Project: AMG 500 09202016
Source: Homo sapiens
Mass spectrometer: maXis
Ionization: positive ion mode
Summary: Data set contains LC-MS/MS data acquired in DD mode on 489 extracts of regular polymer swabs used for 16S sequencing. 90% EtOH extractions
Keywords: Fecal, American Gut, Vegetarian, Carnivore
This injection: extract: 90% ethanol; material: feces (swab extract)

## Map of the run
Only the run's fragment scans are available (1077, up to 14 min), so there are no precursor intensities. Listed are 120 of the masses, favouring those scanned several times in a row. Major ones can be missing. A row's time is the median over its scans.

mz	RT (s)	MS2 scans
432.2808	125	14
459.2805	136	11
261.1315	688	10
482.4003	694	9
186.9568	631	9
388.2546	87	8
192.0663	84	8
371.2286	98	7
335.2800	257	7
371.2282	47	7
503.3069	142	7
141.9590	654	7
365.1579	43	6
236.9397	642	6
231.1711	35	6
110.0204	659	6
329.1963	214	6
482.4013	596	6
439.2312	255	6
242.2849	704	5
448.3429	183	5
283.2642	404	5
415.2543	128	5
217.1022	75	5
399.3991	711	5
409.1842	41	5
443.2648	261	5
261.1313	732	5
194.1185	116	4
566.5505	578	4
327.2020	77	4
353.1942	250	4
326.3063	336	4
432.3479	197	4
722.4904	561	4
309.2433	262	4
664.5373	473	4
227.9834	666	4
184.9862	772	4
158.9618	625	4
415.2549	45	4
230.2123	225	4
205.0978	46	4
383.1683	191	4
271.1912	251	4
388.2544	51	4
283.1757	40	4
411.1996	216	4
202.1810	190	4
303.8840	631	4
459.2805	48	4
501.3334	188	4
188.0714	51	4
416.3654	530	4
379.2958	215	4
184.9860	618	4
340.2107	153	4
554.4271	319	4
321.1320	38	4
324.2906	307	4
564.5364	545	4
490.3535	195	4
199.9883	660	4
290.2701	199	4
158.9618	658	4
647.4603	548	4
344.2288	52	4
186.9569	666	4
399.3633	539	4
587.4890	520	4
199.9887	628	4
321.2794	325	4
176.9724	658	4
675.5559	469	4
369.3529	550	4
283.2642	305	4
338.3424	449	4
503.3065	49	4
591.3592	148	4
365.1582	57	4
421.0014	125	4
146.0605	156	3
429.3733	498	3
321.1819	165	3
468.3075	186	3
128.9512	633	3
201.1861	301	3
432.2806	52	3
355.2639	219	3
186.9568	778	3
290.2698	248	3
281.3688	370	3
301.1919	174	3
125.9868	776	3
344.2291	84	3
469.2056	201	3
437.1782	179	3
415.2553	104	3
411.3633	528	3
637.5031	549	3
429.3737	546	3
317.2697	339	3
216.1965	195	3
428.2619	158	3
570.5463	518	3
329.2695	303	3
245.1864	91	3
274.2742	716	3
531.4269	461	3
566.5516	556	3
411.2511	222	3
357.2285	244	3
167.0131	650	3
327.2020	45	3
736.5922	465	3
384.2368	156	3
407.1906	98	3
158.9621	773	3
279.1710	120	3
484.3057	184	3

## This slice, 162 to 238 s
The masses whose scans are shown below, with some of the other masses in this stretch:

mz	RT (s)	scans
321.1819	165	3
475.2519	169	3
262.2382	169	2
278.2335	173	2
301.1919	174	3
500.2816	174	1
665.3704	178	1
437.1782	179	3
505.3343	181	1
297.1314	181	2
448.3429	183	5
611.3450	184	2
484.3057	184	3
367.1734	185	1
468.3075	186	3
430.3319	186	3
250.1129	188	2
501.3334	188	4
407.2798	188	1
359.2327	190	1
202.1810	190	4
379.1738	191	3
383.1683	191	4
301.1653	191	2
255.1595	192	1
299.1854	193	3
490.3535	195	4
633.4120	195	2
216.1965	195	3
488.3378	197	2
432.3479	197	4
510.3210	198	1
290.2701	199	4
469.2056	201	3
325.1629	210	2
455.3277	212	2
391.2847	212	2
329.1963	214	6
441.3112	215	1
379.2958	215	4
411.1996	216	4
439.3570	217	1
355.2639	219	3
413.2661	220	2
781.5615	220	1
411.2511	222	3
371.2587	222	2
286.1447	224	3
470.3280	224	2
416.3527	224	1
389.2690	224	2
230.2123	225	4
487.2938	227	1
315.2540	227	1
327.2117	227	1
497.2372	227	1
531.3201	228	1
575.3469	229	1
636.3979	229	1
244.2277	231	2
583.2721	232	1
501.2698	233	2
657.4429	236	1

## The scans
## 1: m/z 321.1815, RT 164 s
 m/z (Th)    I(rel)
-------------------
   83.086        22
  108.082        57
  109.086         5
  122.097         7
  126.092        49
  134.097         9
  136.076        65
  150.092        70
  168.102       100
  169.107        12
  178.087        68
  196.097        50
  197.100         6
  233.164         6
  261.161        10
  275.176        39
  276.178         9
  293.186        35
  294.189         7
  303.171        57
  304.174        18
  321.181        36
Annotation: C17H25N2O4+; most likely C17H24N2O4 as [M+H]+. No structure assigned. Confidence 0.91.
Peak assignments:
- 321.181: C17H25N2O4+ (precursor)
- 303.171: C17H23N2O3+
- 293.186: C16H25N2O3+
- 275.176: C16H23N2O2+
- 261.161: C15H21N2O2+
- 196.097: C10H14NO3+
- 178.087: C10H12NO2+
- 168.102: C9H14NO2+
- 150.092: C9H12NO+
- 136.076: C8H10NO+
- 134.097: C9H12N+
- 126.092: C7H12NO+
- 122.097: C8H12N+
- 108.082: C7H10N+
- 83.086: C6H11+

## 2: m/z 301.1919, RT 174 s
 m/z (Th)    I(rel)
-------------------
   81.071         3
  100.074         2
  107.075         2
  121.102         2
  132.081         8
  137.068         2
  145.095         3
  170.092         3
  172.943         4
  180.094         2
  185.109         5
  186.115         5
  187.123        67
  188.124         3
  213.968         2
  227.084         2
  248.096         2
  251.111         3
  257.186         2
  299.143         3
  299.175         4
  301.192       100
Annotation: Tentative composition C18H25N2O2+. Confidence 0.77.
Peak assignments:
- 301.192: C18H25N2O2+ (precursor)
- 187.123: C12H15N2+
- 185.109: C12H13N2+
- 132.081: C9H10N+
- 81.071: C6H9+
Candidates for C18H25N2O2 [M]+, with the chance of each:
- Cc1cc(C)c(-n2cc[n+](C(CC(C)C)C(=O)O)c2)c(C)c1: 10%
- not listed: 90%

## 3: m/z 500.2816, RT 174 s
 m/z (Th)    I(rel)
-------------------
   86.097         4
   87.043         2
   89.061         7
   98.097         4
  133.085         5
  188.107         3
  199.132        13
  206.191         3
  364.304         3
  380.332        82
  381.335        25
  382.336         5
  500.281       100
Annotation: Tentative composition C27H43NNaO4S+. Confidence 0.64.
Peak assignments:
- 500.281: C27H43NNaO4S+ (precursor)
- 380.332: C25H43NNa+
- 199.132: C9H20NaO3+
- 98.097: C6H12N+
- 86.097: C5H12N+
Candidates for C27H43NO4S [M+Na]+, with the chance of each:
- CC1CCC2C(C)C3C(CC4C5CC=C6CC(OS(=O)(=O)O)CCC6(C)C5CCC43C)N2C1 (in silico): 12%
- not listed: 88%

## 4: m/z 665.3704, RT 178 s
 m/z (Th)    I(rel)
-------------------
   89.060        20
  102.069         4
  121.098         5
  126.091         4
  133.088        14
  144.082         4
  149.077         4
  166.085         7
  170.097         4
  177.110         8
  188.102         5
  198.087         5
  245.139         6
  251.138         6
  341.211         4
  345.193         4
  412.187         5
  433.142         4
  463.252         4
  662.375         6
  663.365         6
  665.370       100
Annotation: Low-mass fragments fit 170.097 C12H12N+, 144.082 C10H10N+, 89.060 C4H9O2+. Formula: undetermined. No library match.

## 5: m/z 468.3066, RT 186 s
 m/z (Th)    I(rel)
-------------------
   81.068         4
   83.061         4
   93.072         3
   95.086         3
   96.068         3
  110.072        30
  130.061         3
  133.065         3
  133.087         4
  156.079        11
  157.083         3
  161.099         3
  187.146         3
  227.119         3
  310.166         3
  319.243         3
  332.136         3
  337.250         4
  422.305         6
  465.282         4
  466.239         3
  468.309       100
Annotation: C24H42N3O6+; most likely C24H41N3O6 as [M+H]+. No structure assigned. Confidence 0.74.
Peak assignments:
- 468.309: C24H42N3O6+ (precursor)
- 422.305: C23H40N3O4+
- 337.250: C19H33N2O3+
- 310.166: C16H24NO5+
- 227.119: C14H15N2O+
- 133.065: C9H9O+
- 130.061: C4H8N3O2+
- 110.072: C5H8N3+
- 95.086: C7H11+
- 83.061: C4H7N2+
Candidates for C24H41N3O6 [M+H]+, with the chance of each:
- CCCCCCCCC1OOC(CCCCCCCC(=O)NC(Cc2cnc[nH]2)C(=O)O)O1 (in silico): 11%
- not listed: 89%

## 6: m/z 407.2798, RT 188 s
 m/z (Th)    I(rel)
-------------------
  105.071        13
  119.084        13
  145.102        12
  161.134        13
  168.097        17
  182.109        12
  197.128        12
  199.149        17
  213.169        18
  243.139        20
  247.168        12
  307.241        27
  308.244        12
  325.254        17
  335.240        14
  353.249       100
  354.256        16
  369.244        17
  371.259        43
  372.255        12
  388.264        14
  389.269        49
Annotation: The ion is C24H39O5+. Confidence 1.00. Class: Steroids and steroid derivatives.
Peak assignments:
- 389.269: C24H37O4+
- 388.264: C24H36O4+•
- 371.259: C24H35O3+
- 354.256: C24H34O2+•
- 353.249: C24H33O2+
- 335.240: C24H31O+
- 325.254: C23H33O+
- 199.149: C15H19+
- 182.109: C14H14+•
- 145.102: C11H13+

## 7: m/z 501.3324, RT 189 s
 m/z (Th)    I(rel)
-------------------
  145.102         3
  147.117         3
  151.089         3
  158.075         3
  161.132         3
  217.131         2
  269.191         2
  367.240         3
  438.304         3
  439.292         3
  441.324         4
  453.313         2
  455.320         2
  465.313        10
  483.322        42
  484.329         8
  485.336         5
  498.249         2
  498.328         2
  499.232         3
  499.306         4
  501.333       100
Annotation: Tentative composition C29H45N2O5+. Confidence 0.80.
Peak assignments:
- 501.333: C29H45N2O5+ (precursor)
- 484.329: C29H44N2O4+•
- 483.322: C29H43N2O4+
- 465.313: C29H41N2O3+
- 453.313: C28H41N2O3+
- 438.304: C28H40NO3+
- 367.240: C23H31N2O2+
- 269.191: C19H25O+
- 147.117: C11H15+
- 145.102: C11H13+

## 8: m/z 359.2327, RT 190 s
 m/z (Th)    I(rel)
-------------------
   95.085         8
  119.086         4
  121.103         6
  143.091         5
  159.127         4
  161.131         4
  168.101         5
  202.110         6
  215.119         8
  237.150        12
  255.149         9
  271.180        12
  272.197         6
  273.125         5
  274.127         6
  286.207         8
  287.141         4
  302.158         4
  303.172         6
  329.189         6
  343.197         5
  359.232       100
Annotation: Low-mass fragments fit 119.086 C9H11+. Candidate ion formulas, none certain: C21H31N2O3+ 0.14. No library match.

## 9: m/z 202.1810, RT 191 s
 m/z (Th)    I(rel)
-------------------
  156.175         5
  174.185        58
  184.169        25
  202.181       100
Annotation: C11H24NO2+; most likely C11H23NO2 as [M+H]+. No structure assigned. Confidence 0.97.
Peak assignments:
- 202.181: C11H24NO2+ (precursor)
- 184.169: C11H22NO+
- 174.185: C10H24NO+
- 156.175: C10H22N+
Candidates for C11H23NO2 [M+H]+, with the chance of each:
- CCCCCCCCN(C=O)CCO (in silico): 18%
- not listed: 82%

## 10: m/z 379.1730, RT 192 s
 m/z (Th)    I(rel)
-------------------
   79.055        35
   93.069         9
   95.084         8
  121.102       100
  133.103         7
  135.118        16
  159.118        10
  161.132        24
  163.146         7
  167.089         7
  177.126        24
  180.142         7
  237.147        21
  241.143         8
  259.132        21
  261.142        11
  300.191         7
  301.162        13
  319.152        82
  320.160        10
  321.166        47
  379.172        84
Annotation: C18H28NaO7+; most likely C18H28O7 as [M+Na]+. No structure assigned. Confidence 0.95. Class: Carboxylic acids and derivatives.
Peak assignments:
- 379.172: C18H28NaO7+ (precursor)
- 320.160: C16H25NaO5+•
- 319.152: C16H24NaO5+
- 259.132: C14H20NaO3+
- 241.143: C11H22NaO4+
- 237.147: C12H22NaO3+
- 177.126: C10H18NaO+
- 159.118: C12H15+
- 135.118: C10H15+
- 133.103: C10H13+
- 121.102: C9H13+
- 79.055: C6H7+

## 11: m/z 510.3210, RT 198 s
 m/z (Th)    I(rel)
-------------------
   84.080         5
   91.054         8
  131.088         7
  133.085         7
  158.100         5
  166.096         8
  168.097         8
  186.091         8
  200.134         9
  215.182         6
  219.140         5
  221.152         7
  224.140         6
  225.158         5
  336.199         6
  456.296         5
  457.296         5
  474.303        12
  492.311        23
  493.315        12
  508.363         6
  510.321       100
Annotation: Tentative composition C31H44NO5+.

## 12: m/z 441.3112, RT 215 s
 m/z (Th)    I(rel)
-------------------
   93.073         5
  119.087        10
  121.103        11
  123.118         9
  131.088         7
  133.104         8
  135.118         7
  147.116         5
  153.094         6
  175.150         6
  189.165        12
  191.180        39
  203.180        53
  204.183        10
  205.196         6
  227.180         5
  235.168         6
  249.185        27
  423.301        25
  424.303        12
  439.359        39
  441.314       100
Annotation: Tentative composition C27H41N2O3+. Confidence 0.78.
Peak assignments:
- 441.314: C27H41N2O3+ (precursor)
- 423.301: C27H39N2O2+
- 249.185: C16H25O2+
- 227.180: C17H23+
- 205.196: C15H25+
- 203.180: C15H23+
- 191.180: C14H23+
- 189.165: C14H21+
- 135.118: C10H15+
- 123.118: C9H15+
- 119.087: C9H11+

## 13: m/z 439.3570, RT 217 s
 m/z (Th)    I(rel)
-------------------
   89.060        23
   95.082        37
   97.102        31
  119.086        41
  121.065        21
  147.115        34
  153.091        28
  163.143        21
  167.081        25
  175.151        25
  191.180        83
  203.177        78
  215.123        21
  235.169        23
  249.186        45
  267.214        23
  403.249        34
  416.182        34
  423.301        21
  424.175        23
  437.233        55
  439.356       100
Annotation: The ion is C30H47O2+.

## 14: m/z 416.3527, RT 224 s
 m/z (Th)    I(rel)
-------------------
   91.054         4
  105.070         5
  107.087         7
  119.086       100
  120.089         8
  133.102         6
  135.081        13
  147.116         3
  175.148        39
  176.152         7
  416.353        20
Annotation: The ion is C27H46NO2+. Confidence 1.00. Class: Steroids and steroid derivatives.
Peak assignments:
- 416.353: C27H46NO2+ (precursor)
- 175.148: C13H19+
- 135.081: C9H11O+
- 133.102: C10H13+
- 119.086: C9H11+
- 105.070: C8H9+

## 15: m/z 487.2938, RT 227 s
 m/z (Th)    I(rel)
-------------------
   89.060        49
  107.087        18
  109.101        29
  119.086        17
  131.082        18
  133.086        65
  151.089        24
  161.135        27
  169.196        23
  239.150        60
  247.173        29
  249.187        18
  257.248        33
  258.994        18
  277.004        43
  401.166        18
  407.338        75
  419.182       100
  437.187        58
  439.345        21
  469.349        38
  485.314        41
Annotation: Tentative composition C22H47O9S+. This scan alone may not settle the call.

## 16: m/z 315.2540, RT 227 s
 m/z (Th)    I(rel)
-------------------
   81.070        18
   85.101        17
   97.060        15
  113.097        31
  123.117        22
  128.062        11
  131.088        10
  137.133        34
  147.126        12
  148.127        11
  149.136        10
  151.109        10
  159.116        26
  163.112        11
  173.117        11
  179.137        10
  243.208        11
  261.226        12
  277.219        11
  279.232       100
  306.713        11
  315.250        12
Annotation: The ion is C18H35O4+. Confidence 0.96.
Peak assignments:
- 279.232: C18H31O2+
- 173.117: C9H17O3+
- 163.112: C11H15O+
- 137.133: C10H17+
- 123.117: C9H15+
- 113.097: C7H13O+
- 85.101: C6H13+
- 81.070: C6H9+

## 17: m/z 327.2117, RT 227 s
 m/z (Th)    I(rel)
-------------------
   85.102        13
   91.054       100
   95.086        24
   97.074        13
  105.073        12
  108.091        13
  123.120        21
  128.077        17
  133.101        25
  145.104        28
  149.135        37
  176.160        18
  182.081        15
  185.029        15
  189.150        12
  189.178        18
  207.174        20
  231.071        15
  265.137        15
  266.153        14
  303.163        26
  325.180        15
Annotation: Low-mass fragments fit 133.101 C10H13+, 95.086 C7H11+, 91.054 C7H7+, 85.102 C6H13+. Formula: undetermined. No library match.

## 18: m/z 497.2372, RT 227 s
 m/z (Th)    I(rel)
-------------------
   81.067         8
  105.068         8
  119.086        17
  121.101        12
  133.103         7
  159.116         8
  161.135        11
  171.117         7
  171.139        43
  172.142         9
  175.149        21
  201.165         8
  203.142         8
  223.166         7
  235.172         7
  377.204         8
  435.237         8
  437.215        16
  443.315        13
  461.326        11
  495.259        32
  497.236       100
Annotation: Low-mass fragments fit 171.139 C10H19O2+, 121.101 C9H13+, 119.086 C9H11+. Formula: undetermined. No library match.

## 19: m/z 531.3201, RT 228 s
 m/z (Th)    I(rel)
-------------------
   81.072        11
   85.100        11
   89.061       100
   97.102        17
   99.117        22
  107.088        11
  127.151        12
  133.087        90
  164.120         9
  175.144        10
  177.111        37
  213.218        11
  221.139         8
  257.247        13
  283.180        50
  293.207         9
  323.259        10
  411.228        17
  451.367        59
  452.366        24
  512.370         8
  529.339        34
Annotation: C24H51O10S+; most likely C24H50O10S as [M+H]+. No structure assigned. Confidence 0.74.
Peak assignments:
- 451.367: C24H51O7+
- 257.247: C16H33O2+
- 221.139: C10H21O5+
- 133.087: C6H13O3+
- 99.117: C7H15+
- 97.102: C7H13+
- 89.061: C4H9O2+
Candidates for C24H50O10S [M+H]+, with the chance of each:
- CCCCCCCCCCCCOCCOCCOCCOCCOCCOCCOS(=O)(=O)O: 39%
- not listed: 61%

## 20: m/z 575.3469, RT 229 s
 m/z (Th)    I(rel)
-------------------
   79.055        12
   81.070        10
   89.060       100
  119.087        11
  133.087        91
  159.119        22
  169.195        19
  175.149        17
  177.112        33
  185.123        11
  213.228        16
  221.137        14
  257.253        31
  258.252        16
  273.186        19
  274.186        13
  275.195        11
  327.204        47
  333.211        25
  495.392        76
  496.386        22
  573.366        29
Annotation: Tentatively CCCCCCCCCCCCOCCOCCOCCOCCOCCOCCOCCOS(=O)(=O)O or a related isomer (C26H54O11S, [M+H]+). Confidence 0.64.
Peak assignments:
- 495.392: C26H55O8+
- 273.186: C18H25O2+
- 221.137: C14H21S+
- 177.112: C8H17O4+
- 175.149: C13H19+
- 169.195: C12H25+
- 133.087: C6H13O3+
- 89.060: C4H9O2+
- 81.070: C6H9+
- 79.055: C6H7+

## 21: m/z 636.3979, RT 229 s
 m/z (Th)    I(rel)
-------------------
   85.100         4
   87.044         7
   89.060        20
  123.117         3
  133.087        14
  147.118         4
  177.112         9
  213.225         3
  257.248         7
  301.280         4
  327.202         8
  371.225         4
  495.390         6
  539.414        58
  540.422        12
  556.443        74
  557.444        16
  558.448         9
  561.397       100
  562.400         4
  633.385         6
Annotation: Losses from the precursor: SO3 to 556.443. Low-mass fragments fit 133.087 C6H13O3+, 89.060 C4H9O2+, 87.044 C4H7O2+. Formula: undetermined. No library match.

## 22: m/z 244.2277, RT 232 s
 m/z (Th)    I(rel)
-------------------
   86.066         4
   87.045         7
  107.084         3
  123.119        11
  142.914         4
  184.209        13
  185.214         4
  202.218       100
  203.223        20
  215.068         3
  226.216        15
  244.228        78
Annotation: The ion is C14H30NO2+. This scan alone may not settle the call. Confidence 0.90.
Peak assignments:
- 244.228: C14H30NO2+ (precursor)
- 202.218: C12H28NO+
- 87.045: C4H7O2+

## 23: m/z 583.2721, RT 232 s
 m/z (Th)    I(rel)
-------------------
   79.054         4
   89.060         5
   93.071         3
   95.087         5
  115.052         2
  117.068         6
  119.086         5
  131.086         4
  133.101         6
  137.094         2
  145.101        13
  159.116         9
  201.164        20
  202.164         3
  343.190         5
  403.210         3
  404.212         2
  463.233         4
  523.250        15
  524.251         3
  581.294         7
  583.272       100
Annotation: Tentative composition C27H44NaO12+. This scan alone may not settle the call. Confidence 0.84.
Peak assignments:
- 583.272: C27H44NaO12+ (precursor)
- 403.210: C21H32NaO6+
- 343.190: C19H28NaO4+
- 201.164: C15H21+
- 145.101: C11H13+
- 137.094: C7H14NaO+
- 133.101: C10H13+
- 131.086: C10H11+
- 119.086: C9H11+
- 93.071: C7H9+
- 89.060: C4H9O2+
- 79.054: C6H7+

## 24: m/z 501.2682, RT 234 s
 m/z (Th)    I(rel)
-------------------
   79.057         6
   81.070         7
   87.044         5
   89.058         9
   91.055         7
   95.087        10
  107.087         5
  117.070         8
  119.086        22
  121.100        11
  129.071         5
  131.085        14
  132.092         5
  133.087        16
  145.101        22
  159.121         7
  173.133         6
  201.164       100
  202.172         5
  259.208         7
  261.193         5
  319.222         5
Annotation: C25H41O10+; most likely C25H40O10 as [M+H]+. No structure assigned. Confidence 0.77.
Peak assignments:
- 259.208: C18H27O+
- 201.164: C15H21+
- 173.133: C13H17+
- 145.101: C11H13+
- 133.087: C6H13O3+
- 131.085: C10H11+
- 129.071: C10H9+
- 119.086: C9H11+
- 117.070: C9H9+
- 95.087: C7H11+
- 91.055: C7H7+
- 87.044: C4H7O2+
- 81.070: C6H9+

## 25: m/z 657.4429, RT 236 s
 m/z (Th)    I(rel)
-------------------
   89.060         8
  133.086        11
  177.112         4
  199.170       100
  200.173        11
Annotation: Likely CCCCCCCCCC(=O)OCCOCCOCCOCCOCCOCCOCCOCCOCCOCCOCCO (C32H64O13, [M+H]+). Confidence 0.73.
Peak assignments:
- 199.170: C12H23O2+
- 177.112: C8H17O4+
- 133.086: C6H13O3+
- 89.060: C4H9O2+
Candidates for C32H64O13 [M+H]+, with the chance of each:
- CCCCCCCCCC(=O)OCCOCCOCCOCCOCCOCCOCCOCCOCCOCCOCCO: 73%
- not listed: 27%

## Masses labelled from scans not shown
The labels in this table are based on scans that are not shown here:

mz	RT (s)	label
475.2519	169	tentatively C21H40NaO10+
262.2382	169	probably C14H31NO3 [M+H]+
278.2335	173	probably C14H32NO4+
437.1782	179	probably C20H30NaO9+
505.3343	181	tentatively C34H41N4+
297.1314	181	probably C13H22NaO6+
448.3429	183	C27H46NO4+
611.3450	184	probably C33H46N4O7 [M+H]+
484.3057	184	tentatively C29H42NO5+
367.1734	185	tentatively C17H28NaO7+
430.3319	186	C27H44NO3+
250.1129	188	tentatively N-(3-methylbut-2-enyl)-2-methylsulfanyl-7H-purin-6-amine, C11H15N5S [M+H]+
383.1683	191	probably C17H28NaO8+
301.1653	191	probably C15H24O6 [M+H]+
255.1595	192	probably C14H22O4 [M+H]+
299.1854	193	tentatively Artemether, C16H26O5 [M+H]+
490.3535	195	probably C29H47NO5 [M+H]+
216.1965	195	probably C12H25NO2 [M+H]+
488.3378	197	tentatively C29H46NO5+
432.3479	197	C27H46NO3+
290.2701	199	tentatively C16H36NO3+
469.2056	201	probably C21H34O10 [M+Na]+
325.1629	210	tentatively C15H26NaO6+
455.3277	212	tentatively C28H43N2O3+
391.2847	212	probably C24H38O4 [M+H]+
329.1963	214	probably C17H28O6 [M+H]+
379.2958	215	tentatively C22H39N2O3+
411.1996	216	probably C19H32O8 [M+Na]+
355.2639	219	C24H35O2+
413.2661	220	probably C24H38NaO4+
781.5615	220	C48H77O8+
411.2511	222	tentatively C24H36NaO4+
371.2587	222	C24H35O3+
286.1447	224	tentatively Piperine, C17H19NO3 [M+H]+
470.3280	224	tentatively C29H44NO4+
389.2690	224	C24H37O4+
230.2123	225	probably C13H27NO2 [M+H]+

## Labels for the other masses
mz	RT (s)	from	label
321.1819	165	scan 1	probably C17H24N2O4 [M+H]+
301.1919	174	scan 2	tentatively C18H25N2O2+
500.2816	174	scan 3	tentatively C27H43NNaO4S+
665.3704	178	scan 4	unlabelled
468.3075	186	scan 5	probably C24H41N3O6 [M+H]+
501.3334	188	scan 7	tentatively C29H45N2O5+
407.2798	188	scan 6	C24H39O5+
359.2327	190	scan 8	unlabelled
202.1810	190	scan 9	probably C11H23NO2 [M+H]+
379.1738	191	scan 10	probably C18H28O7 [M+Na]+
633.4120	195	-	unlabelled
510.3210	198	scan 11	tentatively C31H44NO5+
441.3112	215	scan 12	tentatively C27H41N2O3+
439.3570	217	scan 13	probably C30H47O2+
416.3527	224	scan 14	C27H46NO2+
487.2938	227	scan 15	tentatively C22H47O9S+
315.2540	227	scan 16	C18H35O4+
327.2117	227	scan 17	unlabelled
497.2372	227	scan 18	unlabelled
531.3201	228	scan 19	probably C24H50O10S [M+H]+
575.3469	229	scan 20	tentatively CCCCCCCCCCCCOCCOCCOCCOCCOCCOCCOCCOS(=O)(=O)O or an isomer, C26H54O11S [M+H]+, usually a lab contaminant
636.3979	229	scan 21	unlabelled
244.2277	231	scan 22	probably C14H30NO2+
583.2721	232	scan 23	tentatively C27H44NaO12+
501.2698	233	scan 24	probably C25H40O10 [M+H]+
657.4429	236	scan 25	likely CCCCCCCCCC(=O)OCCOCCOCCOCCOCCOCCOCCOCCOCCOCCOCCO, C32H64O13 [M+H]+, usually a lab contaminant